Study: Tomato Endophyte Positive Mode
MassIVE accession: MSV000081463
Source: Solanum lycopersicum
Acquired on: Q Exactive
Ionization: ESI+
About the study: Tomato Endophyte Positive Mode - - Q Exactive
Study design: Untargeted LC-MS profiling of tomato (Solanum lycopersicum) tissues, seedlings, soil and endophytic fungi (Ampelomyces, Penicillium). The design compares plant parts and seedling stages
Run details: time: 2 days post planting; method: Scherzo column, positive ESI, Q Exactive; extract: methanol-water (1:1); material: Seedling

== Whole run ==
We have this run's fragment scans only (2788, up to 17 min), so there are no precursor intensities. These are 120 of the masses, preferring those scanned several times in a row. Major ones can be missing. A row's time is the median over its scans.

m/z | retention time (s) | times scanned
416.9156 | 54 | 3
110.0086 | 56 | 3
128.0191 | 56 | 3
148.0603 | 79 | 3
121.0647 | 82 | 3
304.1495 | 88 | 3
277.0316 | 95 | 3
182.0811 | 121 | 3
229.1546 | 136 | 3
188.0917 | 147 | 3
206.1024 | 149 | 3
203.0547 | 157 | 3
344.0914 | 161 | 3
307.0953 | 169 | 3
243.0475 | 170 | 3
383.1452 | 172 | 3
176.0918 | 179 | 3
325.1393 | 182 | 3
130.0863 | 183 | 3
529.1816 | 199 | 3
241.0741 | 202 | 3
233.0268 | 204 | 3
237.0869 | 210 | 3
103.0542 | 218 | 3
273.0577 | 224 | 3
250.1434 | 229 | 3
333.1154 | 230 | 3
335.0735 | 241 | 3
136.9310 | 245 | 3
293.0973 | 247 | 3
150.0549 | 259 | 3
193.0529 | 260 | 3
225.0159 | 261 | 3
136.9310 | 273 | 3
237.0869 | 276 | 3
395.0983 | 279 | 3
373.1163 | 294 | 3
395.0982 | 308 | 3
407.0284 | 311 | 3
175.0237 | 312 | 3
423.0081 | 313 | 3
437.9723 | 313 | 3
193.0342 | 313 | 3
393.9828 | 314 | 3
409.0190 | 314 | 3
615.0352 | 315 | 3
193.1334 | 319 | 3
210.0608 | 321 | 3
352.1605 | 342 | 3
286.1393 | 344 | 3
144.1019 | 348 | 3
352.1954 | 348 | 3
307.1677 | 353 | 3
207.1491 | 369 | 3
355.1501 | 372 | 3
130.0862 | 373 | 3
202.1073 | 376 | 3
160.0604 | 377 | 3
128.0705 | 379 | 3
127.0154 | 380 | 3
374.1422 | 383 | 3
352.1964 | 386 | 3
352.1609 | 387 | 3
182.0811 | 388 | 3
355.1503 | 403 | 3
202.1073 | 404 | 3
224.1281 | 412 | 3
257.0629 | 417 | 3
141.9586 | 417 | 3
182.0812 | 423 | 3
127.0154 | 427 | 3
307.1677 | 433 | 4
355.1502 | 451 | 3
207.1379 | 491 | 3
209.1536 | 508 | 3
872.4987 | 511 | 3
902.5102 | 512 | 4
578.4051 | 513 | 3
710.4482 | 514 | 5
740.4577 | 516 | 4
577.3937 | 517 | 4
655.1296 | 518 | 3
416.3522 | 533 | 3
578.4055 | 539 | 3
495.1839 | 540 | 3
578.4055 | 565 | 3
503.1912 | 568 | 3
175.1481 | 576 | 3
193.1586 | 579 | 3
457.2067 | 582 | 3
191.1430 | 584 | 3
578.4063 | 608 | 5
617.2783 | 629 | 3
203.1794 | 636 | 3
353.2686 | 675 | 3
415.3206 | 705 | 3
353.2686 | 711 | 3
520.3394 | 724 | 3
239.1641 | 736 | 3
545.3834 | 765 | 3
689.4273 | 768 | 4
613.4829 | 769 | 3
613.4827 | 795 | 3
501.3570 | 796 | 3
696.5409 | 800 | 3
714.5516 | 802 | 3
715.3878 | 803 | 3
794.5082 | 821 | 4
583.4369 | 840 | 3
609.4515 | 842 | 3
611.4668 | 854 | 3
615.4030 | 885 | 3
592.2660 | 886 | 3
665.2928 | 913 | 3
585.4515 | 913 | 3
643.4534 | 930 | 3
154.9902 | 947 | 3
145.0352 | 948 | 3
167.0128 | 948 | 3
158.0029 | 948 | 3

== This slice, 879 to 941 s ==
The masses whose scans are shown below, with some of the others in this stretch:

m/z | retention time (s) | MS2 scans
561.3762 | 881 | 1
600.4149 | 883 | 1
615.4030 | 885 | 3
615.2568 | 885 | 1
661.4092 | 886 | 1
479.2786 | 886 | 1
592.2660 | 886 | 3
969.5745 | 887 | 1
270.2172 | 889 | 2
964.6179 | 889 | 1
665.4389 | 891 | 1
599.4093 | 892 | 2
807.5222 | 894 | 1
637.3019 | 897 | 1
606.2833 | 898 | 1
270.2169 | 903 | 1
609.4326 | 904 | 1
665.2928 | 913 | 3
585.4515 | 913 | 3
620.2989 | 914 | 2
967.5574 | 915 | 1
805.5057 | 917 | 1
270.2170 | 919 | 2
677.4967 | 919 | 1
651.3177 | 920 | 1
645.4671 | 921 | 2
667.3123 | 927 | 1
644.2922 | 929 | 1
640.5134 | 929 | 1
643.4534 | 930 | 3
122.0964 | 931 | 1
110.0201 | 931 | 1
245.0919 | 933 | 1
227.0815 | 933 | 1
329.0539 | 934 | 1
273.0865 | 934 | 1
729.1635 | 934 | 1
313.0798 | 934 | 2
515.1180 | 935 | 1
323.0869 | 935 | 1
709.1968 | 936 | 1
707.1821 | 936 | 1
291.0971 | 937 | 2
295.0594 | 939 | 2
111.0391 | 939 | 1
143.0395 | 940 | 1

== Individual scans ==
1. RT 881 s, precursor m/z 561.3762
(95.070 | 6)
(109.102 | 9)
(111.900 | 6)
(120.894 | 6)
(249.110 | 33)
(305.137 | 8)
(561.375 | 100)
Best ion formula, uncertain: C31H54NaO7+. (p = 0.69).
Annotated peaks: m/z 109.102 C8H13+ | m/z 249.110 C12H18NaO4+ | m/z 561.375 precursor

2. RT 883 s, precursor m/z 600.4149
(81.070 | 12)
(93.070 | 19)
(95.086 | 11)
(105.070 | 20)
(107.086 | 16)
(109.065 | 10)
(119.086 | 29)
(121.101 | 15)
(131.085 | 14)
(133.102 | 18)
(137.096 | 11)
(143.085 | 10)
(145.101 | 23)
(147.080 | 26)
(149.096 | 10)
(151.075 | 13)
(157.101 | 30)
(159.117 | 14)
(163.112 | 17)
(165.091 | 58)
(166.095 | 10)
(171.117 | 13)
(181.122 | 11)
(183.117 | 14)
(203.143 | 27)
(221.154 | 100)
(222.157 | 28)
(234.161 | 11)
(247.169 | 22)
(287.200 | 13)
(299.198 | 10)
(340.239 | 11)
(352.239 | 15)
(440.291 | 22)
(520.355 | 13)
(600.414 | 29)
By mass alone: 171.117 C13H15+, 163.112 C11H15O+, 159.117 C12H15+, 157.101 C12H13+, 149.096 C10H13O+, 145.101 C11H13+, 143.085 C11H11+, 137.096 C9H13O+, 133.102 C10H13+, 131.085 C10H11+, 121.101 C9H13+, 119.086 C9H11+, 109.065 C7H9O+, 107.086 C8H11+, 105.070 C8H9+, 95.086 C7H11+, 93.070 C7H9+, 81.070 C6H9+. Formula: undetermined. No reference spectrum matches.

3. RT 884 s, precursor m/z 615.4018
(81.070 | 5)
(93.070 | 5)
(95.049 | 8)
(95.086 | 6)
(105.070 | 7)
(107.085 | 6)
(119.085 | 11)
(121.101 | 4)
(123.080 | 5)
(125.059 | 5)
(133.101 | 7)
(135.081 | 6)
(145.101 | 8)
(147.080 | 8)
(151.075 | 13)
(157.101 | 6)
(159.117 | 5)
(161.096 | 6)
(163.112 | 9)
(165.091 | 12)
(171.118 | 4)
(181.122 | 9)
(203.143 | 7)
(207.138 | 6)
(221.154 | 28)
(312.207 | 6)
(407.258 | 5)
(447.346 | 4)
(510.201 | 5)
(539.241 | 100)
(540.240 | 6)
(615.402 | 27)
By mass alone: 163.112 C11H15O+, 157.101 C12H13+, 145.101 C11H13+, 135.081 C9H11O+, 133.101 C10H13+, 119.085 C9H11+, 107.085 C8H11+, 105.070 C8H9+, 95.086 C7H11+, 95.049 C6H7O+, 93.070 C7H9+. Formula: undetermined. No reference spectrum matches.

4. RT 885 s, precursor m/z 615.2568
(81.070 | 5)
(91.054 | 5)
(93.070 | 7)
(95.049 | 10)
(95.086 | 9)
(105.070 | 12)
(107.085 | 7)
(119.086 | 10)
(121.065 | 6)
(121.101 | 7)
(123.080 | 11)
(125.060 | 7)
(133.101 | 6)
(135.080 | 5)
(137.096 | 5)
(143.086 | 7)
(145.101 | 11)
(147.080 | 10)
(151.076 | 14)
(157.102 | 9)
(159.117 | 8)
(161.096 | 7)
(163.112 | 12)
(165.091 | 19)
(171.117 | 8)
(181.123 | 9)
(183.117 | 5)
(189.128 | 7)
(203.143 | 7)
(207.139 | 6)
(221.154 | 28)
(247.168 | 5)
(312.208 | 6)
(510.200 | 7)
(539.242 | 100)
By mass alone: 171.117 C13H15+, 163.112 C11H15O+, 159.117 C12H15+, 157.102 C12H13+, 151.076 C9H11O2+, 145.101 C11H13+, 143.086 C11H11+, 135.080 C9H11O+, 133.101 C10H13+, 125.060 C7H9O2+, 123.080 C8H11O+, 121.101 C9H13+, 121.065 C8H9O+, 119.086 C9H11+, 107.085 C8H11+, 105.070 C8H9+, 95.086 C7H11+, 95.049 C6H7O+, 93.070 C7H9+, 91.054 C7H7+. Tentative formulas, best first: C34H40NaO9+, score 0.12. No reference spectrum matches.

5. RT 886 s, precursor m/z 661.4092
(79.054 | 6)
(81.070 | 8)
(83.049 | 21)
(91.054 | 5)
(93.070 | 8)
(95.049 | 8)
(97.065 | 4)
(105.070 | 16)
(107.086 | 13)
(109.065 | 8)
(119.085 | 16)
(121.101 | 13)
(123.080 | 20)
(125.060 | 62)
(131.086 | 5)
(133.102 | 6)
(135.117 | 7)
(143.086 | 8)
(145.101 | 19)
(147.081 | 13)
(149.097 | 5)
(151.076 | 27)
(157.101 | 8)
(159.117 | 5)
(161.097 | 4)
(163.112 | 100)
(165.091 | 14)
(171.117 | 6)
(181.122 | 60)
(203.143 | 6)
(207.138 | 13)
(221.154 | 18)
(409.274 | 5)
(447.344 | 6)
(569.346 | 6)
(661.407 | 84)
Tentative formulas, best first: C41H57O7+, score 0.73. If right, neutral C41H56O7, [M+H]+. Under C41H57O7+: fragment formulas: 569.346 C34H49O7+, 409.274 C27H37O3+, 221.154 C14H21O2+, 207.138 C13H19O2+, 203.143 C14H19O+, 181.122 C11H17O2+, 171.117 C13H15+, 165.091 C10H13O2+, 163.112 C11H15O+, 161.097 C11H13O+, 159.117 C12H15+, 157.101 C12H13+, 151.076 C9H11O2+, 149.097 C10H13O+, 147.081 C10H11O+, 145.101 C11H13+, 143.086 C11H11+, 135.117 C10H15+, 133.102 C10H13+, 131.086 C10H11+, 125.060 C7H9O2+, 123.080 C8H11O+, 121.101 C9H13+, 119.085 C9H11+, 109.065 C7H9O+, 107.086 C8H11+, 105.070 C8H9+, 97.065 C6H9O+, 95.049 C6H7O+, 93.070 C7H9+, 91.054 C7H7+, 83.049 C5H7O+, 81.070 C6H9+, 79.054 C6H7+. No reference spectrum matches.

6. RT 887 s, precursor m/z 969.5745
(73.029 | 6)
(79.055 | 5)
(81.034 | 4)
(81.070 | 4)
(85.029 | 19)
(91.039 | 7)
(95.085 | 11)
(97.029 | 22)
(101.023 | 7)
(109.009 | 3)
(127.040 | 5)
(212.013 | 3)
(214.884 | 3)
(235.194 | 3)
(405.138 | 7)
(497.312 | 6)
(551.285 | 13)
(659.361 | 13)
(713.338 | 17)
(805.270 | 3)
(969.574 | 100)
C49H86NaO17+; most likely C49H86O17 as [M+Na]+. No structure assigned. (p = 0.74).
Annotated peaks: m/z 73.029 C3H5O2+ | m/z 79.055 C6H7+ | m/z 81.034 C5H5O+ | m/z 81.070 C6H9+ | m/z 85.029 C4H5O2+ | m/z 91.039 C3H7O3+ | m/z 95.085 C7H11+ | m/z 97.029 C5H5O2+ | m/z 101.023 C4H5O3+ | m/z 127.040 C6H7O3+ | m/z 497.312 C27H45O8+ | m/z 713.338 C33H54NaO15+ | m/z 969.574 precursor

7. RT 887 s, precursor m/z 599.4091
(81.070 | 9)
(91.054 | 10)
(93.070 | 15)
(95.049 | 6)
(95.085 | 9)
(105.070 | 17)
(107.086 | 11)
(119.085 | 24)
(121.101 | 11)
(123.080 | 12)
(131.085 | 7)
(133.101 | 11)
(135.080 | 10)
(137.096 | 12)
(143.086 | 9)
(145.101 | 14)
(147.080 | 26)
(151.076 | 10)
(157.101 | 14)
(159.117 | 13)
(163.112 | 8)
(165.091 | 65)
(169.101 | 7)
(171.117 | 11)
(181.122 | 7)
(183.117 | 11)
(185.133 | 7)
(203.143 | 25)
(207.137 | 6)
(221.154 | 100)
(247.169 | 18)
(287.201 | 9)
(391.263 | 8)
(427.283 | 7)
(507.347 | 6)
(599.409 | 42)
Best ion formula, uncertain: C40H55O4+. (p = 0.81).
Annotated peaks: m/z 81.070 C6H9+ | m/z 91.054 C7H7+ | m/z 93.070 C7H9+ | m/z 95.049 C6H7O+ | m/z 95.085 C7H11+ | m/z 105.070 C8H9+ | m/z 107.086 C8H11+ | m/z 119.085 C9H11+ | m/z 121.101 C9H13+ | m/z 123.080 C8H11O+ | m/z 131.085 C10H11+ | m/z 133.101 C10H13+ | m/z 135.080 C9H11O+ | m/z 137.096 C9H13O+ | m/z 143.086 C11H11+ | m/z 145.101 C11H13+ | m/z 147.080 C10H11O+ | m/z 151.076 C9H11O2+ | m/z 157.101 C12H13+ | m/z 159.117 C12H15+ | m/z 163.112 C11H15O+ | m/z 165.091 C10H13O2+ | m/z 169.101 C13H13+ | m/z 171.117 C13H15+ | m/z 181.122 C11H17O2+ | m/z 183.117 C14H15+ | m/z 185.133 C14H17+ | m/z 203.143 C14H19O+ | m/z 221.154 C14H21O2+ | m/z 247.169 C16H23O2+ | m/z 287.201 C19H27O2+ | m/z 391.263 C27H35O2+ | m/z 427.283 C27H39O4+ | m/z 507.347 C33H47O4+ (C7H8 lost) | m/z 599.409 precursor

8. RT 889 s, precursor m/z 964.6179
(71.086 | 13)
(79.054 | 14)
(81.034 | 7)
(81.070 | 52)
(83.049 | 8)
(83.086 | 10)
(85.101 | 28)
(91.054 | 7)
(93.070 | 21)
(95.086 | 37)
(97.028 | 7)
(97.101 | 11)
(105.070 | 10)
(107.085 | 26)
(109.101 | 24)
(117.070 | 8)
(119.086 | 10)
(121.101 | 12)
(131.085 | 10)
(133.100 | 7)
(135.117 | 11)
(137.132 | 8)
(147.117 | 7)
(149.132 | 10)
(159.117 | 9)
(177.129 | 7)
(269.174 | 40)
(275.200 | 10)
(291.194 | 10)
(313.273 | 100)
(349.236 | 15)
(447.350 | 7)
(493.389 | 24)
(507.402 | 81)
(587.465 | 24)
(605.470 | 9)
Elutes with scan 6, and together they fit one molecule, C49H86O17, as [M+Na]+ there and [M+NH4]+ here. That would make the ion C49H90NO17+.
Annotated peaks: m/z 71.086 C5H11+ | m/z 79.054 C6H7+ | m/z 81.034 C5H5O+ | m/z 81.070 C6H9+ | m/z 83.049 C5H7O+ | m/z 83.086 C6H11+ | m/z 85.101 C6H13+ | m/z 91.054 C7H7+ | m/z 93.070 C7H9+ | m/z 95.086 C7H11+ | m/z 97.028 C5H5O2+ | m/z 97.101 C7H13+ | m/z 105.070 C8H9+ | m/z 107.085 C8H11+ | m/z 109.101 C8H13+ | m/z 117.070 C9H9+ | m/z 119.086 C9H11+ | m/z 121.101 C9H13+ | m/z 131.085 C10H11+ | m/z 133.100 C10H13+ | m/z 135.117 C10H15+ | m/z 137.132 C10H17+ | m/z 147.117 C11H15+ | m/z 149.132 C11H17+ | m/z 159.117 C12H15+ | m/z 269.174 C15H25O4+ | m/z 275.200 C18H27O2+ | m/z 313.273 C19H37O3+ | m/z 349.236 C21H33O4+ | m/z 493.389 C30H53O5+ | m/z 507.402 C31H55O5+ | m/z 587.465 C37H63O5+

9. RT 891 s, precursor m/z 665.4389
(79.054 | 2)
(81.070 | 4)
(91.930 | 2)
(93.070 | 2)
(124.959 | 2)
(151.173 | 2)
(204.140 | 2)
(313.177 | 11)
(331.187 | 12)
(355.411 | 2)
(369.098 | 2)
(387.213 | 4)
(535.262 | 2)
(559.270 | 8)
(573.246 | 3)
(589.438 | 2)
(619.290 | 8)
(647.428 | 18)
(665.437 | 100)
Precursor loses H2O to 647.428. By mass alone: 93.070 C7H9+, 81.070 C6H9+, 79.054 C6H7+. Tentative formulas, best first: C36H61N2O9+, score 0.35. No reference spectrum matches.

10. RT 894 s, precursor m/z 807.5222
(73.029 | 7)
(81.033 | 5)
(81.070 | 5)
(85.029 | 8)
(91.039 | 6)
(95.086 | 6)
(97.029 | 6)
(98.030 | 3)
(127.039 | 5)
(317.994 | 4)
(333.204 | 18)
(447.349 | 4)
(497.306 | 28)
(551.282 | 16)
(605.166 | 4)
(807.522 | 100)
Best ion formula, uncertain: C43H76NaO12+. (p = 0.69).
Annotated peaks: m/z 73.029 C3H5O2+ | m/z 81.033 C5H5O+ | m/z 81.070 C6H9+ | m/z 85.029 C4H5O2+ | m/z 91.039 C3H7O3+ | m/z 95.086 C7H11+ | m/z 97.029 C5H5O2+ | m/z 127.039 C6H7O3+ | m/z 333.204 C18H30NaO4+ | m/z 551.282 C27H44NaO10+ | m/z 807.522 precursor

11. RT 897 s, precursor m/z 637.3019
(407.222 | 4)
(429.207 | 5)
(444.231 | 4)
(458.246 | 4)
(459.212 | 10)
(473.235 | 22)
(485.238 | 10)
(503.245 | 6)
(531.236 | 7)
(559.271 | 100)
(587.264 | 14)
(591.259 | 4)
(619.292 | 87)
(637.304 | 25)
C37H41N4O6+; most likely C37H40N4O6 as [M+H]+. No structure assigned. (p = 0.96). Likely class: Tetrapyrroles and derivatives.
Annotated peaks: m/z 473.235 C31H29N4O+ | m/z 485.238 C25H33N4O6+ | m/z 559.271 C35H35N4O3+ (C2H6O3 lost) | m/z 587.264 C36H35N4O4+ | m/z 591.259 C35H35N4O5+ (C2H6O lost) | m/z 619.292 C37H39N4O5+ (H2O lost) | m/z 637.304 precursor

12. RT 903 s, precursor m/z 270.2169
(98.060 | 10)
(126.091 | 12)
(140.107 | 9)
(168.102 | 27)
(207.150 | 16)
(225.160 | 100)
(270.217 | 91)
C14H28N3O2+; most likely C14H27N3O2 as [M+H]+. No structure assigned. (p = 0.90).
Annotated peaks: m/z 98.060 C5H8NO+ | m/z 126.091 C7H12NO+ | m/z 140.107 C8H14NO+ | m/z 168.102 C9H14NO2+ | m/z 207.150 C12H19N2O+ | m/z 225.160 C12H21N2O2+ (C2H7N lost) | m/z 270.217 precursor

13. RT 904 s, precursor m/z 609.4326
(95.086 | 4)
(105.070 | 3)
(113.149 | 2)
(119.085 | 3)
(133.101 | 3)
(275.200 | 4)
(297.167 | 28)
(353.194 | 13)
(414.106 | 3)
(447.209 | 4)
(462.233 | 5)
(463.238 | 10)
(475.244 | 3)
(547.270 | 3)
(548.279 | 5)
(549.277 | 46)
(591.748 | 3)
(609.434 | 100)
By mass alone: 133.101 C10H13+, 119.085 C9H11+, 105.070 C8H9+, 95.086 C7H11+. Formula: undetermined. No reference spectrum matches.

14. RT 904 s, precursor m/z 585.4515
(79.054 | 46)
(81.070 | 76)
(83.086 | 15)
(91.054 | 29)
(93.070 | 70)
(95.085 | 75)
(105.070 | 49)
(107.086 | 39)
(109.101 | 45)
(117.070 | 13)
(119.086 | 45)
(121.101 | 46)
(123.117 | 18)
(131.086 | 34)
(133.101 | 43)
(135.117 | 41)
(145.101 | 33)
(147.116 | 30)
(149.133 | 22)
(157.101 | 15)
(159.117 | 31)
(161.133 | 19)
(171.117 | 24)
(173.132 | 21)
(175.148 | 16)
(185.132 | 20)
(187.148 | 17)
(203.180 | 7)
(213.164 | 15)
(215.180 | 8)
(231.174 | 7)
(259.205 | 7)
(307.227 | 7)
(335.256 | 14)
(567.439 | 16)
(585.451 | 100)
Composition C37H61O5+; not identified further. (p = 0.97).
Annotated peaks: m/z 79.054 C6H7+ | m/z 81.070 C6H9+ | m/z 83.086 C6H11+ | m/z 91.054 C7H7+ | m/z 93.070 C7H9+ | m/z 95.085 C7H11+ | m/z 105.070 C8H9+ | m/z 107.086 C8H11+ | m/z 109.101 C8H13+ | m/z 117.070 C9H9+ | m/z 119.086 C9H11+ | m/z 121.101 C9H13+ | m/z 123.117 C9H15+ | m/z 131.086 C10H11+ | m/z 133.101 C10H13+ | m/z 135.117 C10H15+ | m/z 145.101 C11H13+ | m/z 147.116 C11H15+ | m/z 149.133 C11H17+ | m/z 157.101 C12H13+ | m/z 159.117 C12H15+ | m/z 161.133 C12H17+ | m/z 171.117 C13H15+ | m/z 173.132 C13H17+ | m/z 175.148 C13H19+ | m/z 185.132 C14H17+ | m/z 187.148 C14H19+ | m/z 203.180 C15H23+ | m/z 213.164 C16H21+ | m/z 215.180 C16H23+ | m/z 231.174 C16H23O+ | m/z 259.205 C18H27O+ | m/z 307.227 C19H31O3+ | m/z 567.439 C37H59O4+ (H2O lost) | m/z 585.451 precursor

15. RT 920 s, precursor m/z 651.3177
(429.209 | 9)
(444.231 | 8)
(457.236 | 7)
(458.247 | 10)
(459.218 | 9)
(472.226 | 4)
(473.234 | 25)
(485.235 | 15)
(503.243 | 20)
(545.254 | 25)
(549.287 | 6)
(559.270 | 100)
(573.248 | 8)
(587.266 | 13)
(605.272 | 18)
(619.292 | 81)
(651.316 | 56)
C38H43N4O6+; most likely C38H42N4O6 as [M+H]+. No structure assigned. (p = 0.95). Likely class: Tetrapyrroles and derivatives.
Annotated peaks: m/z 457.236 C30H33O4+ | m/z 458.247 C33H32NO+ | m/z 472.226 C33H30NO2+ | m/z 485.235 C32H29N4O+ | m/z 545.254 C34H33N4O3+ | m/z 549.287 C34H37N4O3+ | m/z 559.270 C35H35N4O3+ (C3H8O3 lost) | m/z 573.248 C35H33N4O4+ | m/z 587.266 C36H35N4O4+ | m/z 619.292 C37H39N4O5+ (CH4O lost) | m/z 651.316 precursor

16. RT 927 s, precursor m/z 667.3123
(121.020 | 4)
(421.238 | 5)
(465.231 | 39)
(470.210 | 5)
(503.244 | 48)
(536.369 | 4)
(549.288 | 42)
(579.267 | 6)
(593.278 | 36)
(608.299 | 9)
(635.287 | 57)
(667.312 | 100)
C38H43N4O7+; most likely C38H42N4O7 as [M+H]+. No structure assigned. (p = 0.94). Likely class: Tetrapyrroles and derivatives.
Annotated peaks: m/z 465.231 C31H31NO3+• | m/z 635.287 C37H39N4O6+ (CH4O lost) | m/z 667.312 precursor
Structure candidates for C38H42N4O7 [M+H]+, most likely first: COC(=O)CCC1=C(C)c2cc3[nH]c(cc4nc(cc5[nH]c(cc1n2)c(C)c5CCC(=O)OC)C(CCC(=O)OC)=C4C)c(C)c3C(C)=O, p=0.27 | C=Cc1c2[nH]c(c1C)C=C1N=C(C(=C(O)C(=O)OC)C3=NC(=CC4=NC(=C2)C(C)=C4CC)C(C)=C3C(=O)OC)C(CCC(=O)OCC)C1C, p=0.13 | CCC1=C(C)C2=NC1=CC1=C(C)C3=C(O)C(C)(C(=O)OC)C(=C4NC(=CC5=NC(=C2)C(CC(=O)OC)=C5C)C(C)C4CCC(=O)OC)C3=N1, p=0.07 | C=Cc1c(C)c2cc3nc(c4c5nc(cc6[nH]c(cc1[nH]2)c(C)c6CC)C(C)=C5C(=O)OC4(O)C(=O)OCC)C(CCC(=O)OCC)C3C, p=0.04 | COC(=O)CCC1=C(C)C2=NC1=Cc1[nH]c(c(=C(C)O)c1C)=CC1=NC(=CC3=NC(=C2)C(C)=C3CCC(=O)OC)C(CCC(=O)OC)=C1C, p=0.04 | not listed, p=0.45

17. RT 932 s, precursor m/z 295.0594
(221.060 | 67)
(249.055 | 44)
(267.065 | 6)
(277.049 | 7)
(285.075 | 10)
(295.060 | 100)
Composition C17H11O5+; not identified further. (p = 1.00).
Annotated peaks: m/z 221.060 C15H9O2+ (C2H2O3 lost) | m/z 249.055 C16H9O3+ (CH2O2 lost) | m/z 267.065 C16H11O4+ (CO lost) | m/z 277.049 C17H9O4+ (H2O lost) | m/z 295.060 precursor

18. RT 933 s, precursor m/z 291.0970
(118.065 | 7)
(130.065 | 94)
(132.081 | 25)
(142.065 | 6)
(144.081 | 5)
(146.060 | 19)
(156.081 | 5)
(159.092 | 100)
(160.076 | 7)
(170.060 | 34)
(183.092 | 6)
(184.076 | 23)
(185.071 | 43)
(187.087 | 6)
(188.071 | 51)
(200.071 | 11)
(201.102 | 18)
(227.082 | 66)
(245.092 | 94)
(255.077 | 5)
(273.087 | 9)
[M+H]+ of C14H14N2O5; best candidate, uncertain: Malonyltryptophan, O=C(O)CC(=O)NC(Cc1c[nH]c2ccccc12)C(=O)O. (p = 0.52). Likely class: Carboxylic acids and derivatives.
Annotated peaks: m/z 118.065 C8H8N+ | m/z 130.065 C9H8N+ | m/z 132.081 C9H10N+ | m/z 142.065 C10H8N+ | m/z 144.081 C10H10N+ | m/z 146.060 C9H8NO+ | m/z 156.081 C11H10N+ | m/z 159.092 C10H11N2+ | m/z 160.076 C10H10NO+ | m/z 170.060 C11H8NO+ | m/z 183.092 C12H11N2+ | m/z 184.076 C12H10NO+ | m/z 185.071 C11H9N2O+ | m/z 187.087 C11H11N2O+ | m/z 188.071 C11H10NO2+ | m/z 200.071 C12H10NO2+ (C2H5NO3 lost) | m/z 201.102 C12H13N2O+ (C2H2O4 lost) | m/z 227.082 C13H11N2O2+ (CH2O2 + H2O lost) | m/z 245.092 C13H13N2O3+ (CH2O2 lost) | m/z 255.077 C14H11N2O3+ (2 H2O lost) | m/z 273.087 C14H13N2O4+ (H2O lost)
Structure candidates for C14H14N2O5 [M+H]+, most likely first: Malonyltryptophan, O=C(O)CC(=O)NC(Cc1c[nH]c2ccccc12)C(=O)O, p=0.52 | not listed, p=0.48

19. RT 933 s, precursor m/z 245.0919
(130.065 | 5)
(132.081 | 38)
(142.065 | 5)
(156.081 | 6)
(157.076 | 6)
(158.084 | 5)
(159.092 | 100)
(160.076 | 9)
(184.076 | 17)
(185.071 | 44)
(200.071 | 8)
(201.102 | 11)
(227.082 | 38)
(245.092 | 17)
Composition C13H13N2O3+; not identified further. (p = 1.00).
Annotated peaks: m/z 130.065 C9H8N+ | m/z 132.081 C9H10N+ | m/z 142.065 C10H8N+ | m/z 156.081 C11H10N+ (C2H3NO3 lost) | m/z 157.076 C10H9N2+ (C3H4O3 lost) | m/z 159.092 C10H11N2+ (C3H2O3 lost) | m/z 160.076 C10H10NO+ (C3H3NO2 lost) | m/z 184.076 C12H10NO+ (CH3NO2 lost) | m/z 185.071 C11H9N2O+ (C2H4O2 lost) | m/z 200.071 C12H10NO2+ (CH3NO lost) | m/z 201.102 C12H13N2O+ (CO2 lost) | m/z 227.082 C13H11N2O2+ (H2O lost) | m/z 245.092 precursor

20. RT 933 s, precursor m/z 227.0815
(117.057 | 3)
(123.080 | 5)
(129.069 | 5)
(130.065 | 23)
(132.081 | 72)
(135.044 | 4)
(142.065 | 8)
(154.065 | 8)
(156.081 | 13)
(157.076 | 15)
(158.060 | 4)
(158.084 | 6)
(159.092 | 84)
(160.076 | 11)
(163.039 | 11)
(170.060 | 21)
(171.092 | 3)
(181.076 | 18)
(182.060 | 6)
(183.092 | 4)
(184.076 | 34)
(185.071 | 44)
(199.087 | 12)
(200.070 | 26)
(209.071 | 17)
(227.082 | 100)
Formula only (level 4): ion C13H11N2O2+; adduct uncertain.
Annotated peaks: m/z 129.069 C10H9+ (C3H2N2O2 lost) | m/z 130.065 C9H8N+ (C4H3NO2 lost) | m/z 135.044 C8H7O2+ (C5H4N2 lost) | m/z 142.065 C10H8N+ (C3H3NO2 lost) | m/z 154.065 C11H8N+ (C2H3NO2 lost) | m/z 156.081 C11H10N+ (C2HNO2 lost) | m/z 157.076 C10H9N2+ (C3H2O2 lost) | m/z 158.060 C10H8NO+ (C3H3NO lost) | m/z 160.076 C10H10NO+ (C3HNO lost) | m/z 170.060 C11H8NO+ (C2H3NO lost) | m/z 171.092 C11H11N2+ (C2O2 lost) | m/z 181.076 C12H9N2+ (CH2O2 lost) | m/z 182.060 C12H8NO+ (CH3NO lost) | m/z 183.092 C12H11N2+ (CO2 lost) | m/z 184.076 C12H10NO+ (HNCO lost) | m/z 185.071 C11H9N2O+ (C2H2O lost) | m/z 199.087 C12H11N2O+ (CO lost) | m/z 200.070 C12H10NO2+ (HCN lost) | m/z 209.071 C13H9N2O+ (H2O lost) | m/z 227.082 precursor

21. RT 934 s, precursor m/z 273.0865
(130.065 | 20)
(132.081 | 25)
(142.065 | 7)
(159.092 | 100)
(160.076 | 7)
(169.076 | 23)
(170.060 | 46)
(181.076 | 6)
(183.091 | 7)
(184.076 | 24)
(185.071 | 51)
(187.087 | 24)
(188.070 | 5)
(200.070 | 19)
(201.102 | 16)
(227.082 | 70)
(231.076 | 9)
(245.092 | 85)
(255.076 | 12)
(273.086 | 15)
Appears at about the same time as scan 18, and the two masses fit one molecule, C14H14N2O5, as [M+H]+ there and [M+H-H2O]+ here. The ion is then C14H13N2O4+.
Annotated peaks: m/z 130.065 C9H8N+ | m/z 132.081 C9H10N+ | m/z 142.065 C10H8N+ | m/z 159.092 C10H11N2+ | m/z 160.076 C10H10NO+ | m/z 169.076 C11H9N2+ | m/z 170.060 C11H8NO+ | m/z 181.076 C12H9N2+ (C2H4O4 lost) | m/z 183.091 C12H11N2+ (C2H2O4 lost) | m/z 184.076 C12H10NO+ (C2H3NO3 lost) | m/z 185.071 C11H9N2O+ (C3H4O3 lost) | m/z 187.087 C11H11N2O+ (C3H2O3 lost) | m/z 188.070 C11H10NO2+ (C3H3NO2 lost) | m/z 200.070 C12H10NO2+ (C2H3NO2 lost) | m/z 201.102 C12H13N2O+ (C2O3 lost) | m/z 227.082 C13H11N2O2+ (CH2O2 lost) | m/z 231.076 C12H11N2O3+ (C2H2O lost) | m/z 245.092 C13H13N2O3+ (CO lost) | m/z 255.076 C14H11N2O3+ (H2O lost) | m/z 273.086 precursor

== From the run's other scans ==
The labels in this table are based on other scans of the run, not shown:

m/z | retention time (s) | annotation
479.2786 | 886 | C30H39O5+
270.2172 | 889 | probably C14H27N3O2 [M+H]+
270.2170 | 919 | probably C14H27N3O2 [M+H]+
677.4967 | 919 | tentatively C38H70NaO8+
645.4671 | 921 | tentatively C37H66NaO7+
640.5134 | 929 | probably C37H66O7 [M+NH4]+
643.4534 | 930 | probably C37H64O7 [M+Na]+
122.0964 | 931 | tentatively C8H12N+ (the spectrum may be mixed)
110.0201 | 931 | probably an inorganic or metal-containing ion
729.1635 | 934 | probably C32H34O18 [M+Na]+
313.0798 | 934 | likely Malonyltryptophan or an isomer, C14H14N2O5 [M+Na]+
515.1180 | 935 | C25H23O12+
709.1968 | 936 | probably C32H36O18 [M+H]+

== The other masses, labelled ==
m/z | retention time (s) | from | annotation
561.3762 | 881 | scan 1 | tentatively C31H54NaO7+
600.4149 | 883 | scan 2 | no label
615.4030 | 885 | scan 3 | no label
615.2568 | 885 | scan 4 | no label
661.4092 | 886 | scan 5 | no label
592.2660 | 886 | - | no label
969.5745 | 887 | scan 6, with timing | probably [M+Na]+ of the molecule that gives 964.6179 (C49H86O17)
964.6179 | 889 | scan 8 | probably C49H86O17 [M+NH4]+
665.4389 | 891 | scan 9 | no label
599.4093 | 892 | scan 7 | tentatively C40H55O4+
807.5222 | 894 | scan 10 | tentatively C43H76NaO12+
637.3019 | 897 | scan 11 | probably C37H40N4O6 [M+H]+
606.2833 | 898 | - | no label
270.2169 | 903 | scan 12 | probably C14H27N3O2 [M+H]+
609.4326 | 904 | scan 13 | no label
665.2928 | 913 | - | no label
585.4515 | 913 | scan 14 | C37H61O5+
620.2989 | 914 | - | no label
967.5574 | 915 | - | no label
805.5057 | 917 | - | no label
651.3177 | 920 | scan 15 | probably C38H42N4O6 [M+H]+
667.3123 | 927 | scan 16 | probably C38H42N4O7 [M+H]+
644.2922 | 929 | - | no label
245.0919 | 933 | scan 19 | C13H13N2O3+
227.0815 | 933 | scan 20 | C13H11N2O2+
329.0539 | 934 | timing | probably [M+K]+ of the molecule that gives 313.0798 (likely Malonyltryptophan or an isomer)
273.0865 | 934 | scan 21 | C14H13N2O4+
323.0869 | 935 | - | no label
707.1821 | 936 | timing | probably [M+H]+ of the molecule that gives 729.1635 (C32H34O18)
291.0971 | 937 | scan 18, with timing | probably [M+H]+ of the molecule that gives 313.0798 (likely Malonyltryptophan or an isomer)
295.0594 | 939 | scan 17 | C17H11O5+
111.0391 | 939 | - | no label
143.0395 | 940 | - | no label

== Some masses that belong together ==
- At 889 s, 2 masses probably come from one molecule, C49H86O17: 964.6179 [M+NH4]+ and 969.5745 [M+Na]+.
- At 934 s, 2 masses probably come from one molecule, C32H34O18: 729.1635 [M+Na]+ and 707.1821 [M+H]+.
- At 934 s, 3 masses probably come from one molecule, likely Malonyltryptophan or an isomer (C14H14N2O5): 313.0798 [M+Na]+, 291.0971 [M+H]+ and 329.0539 [M+K]+.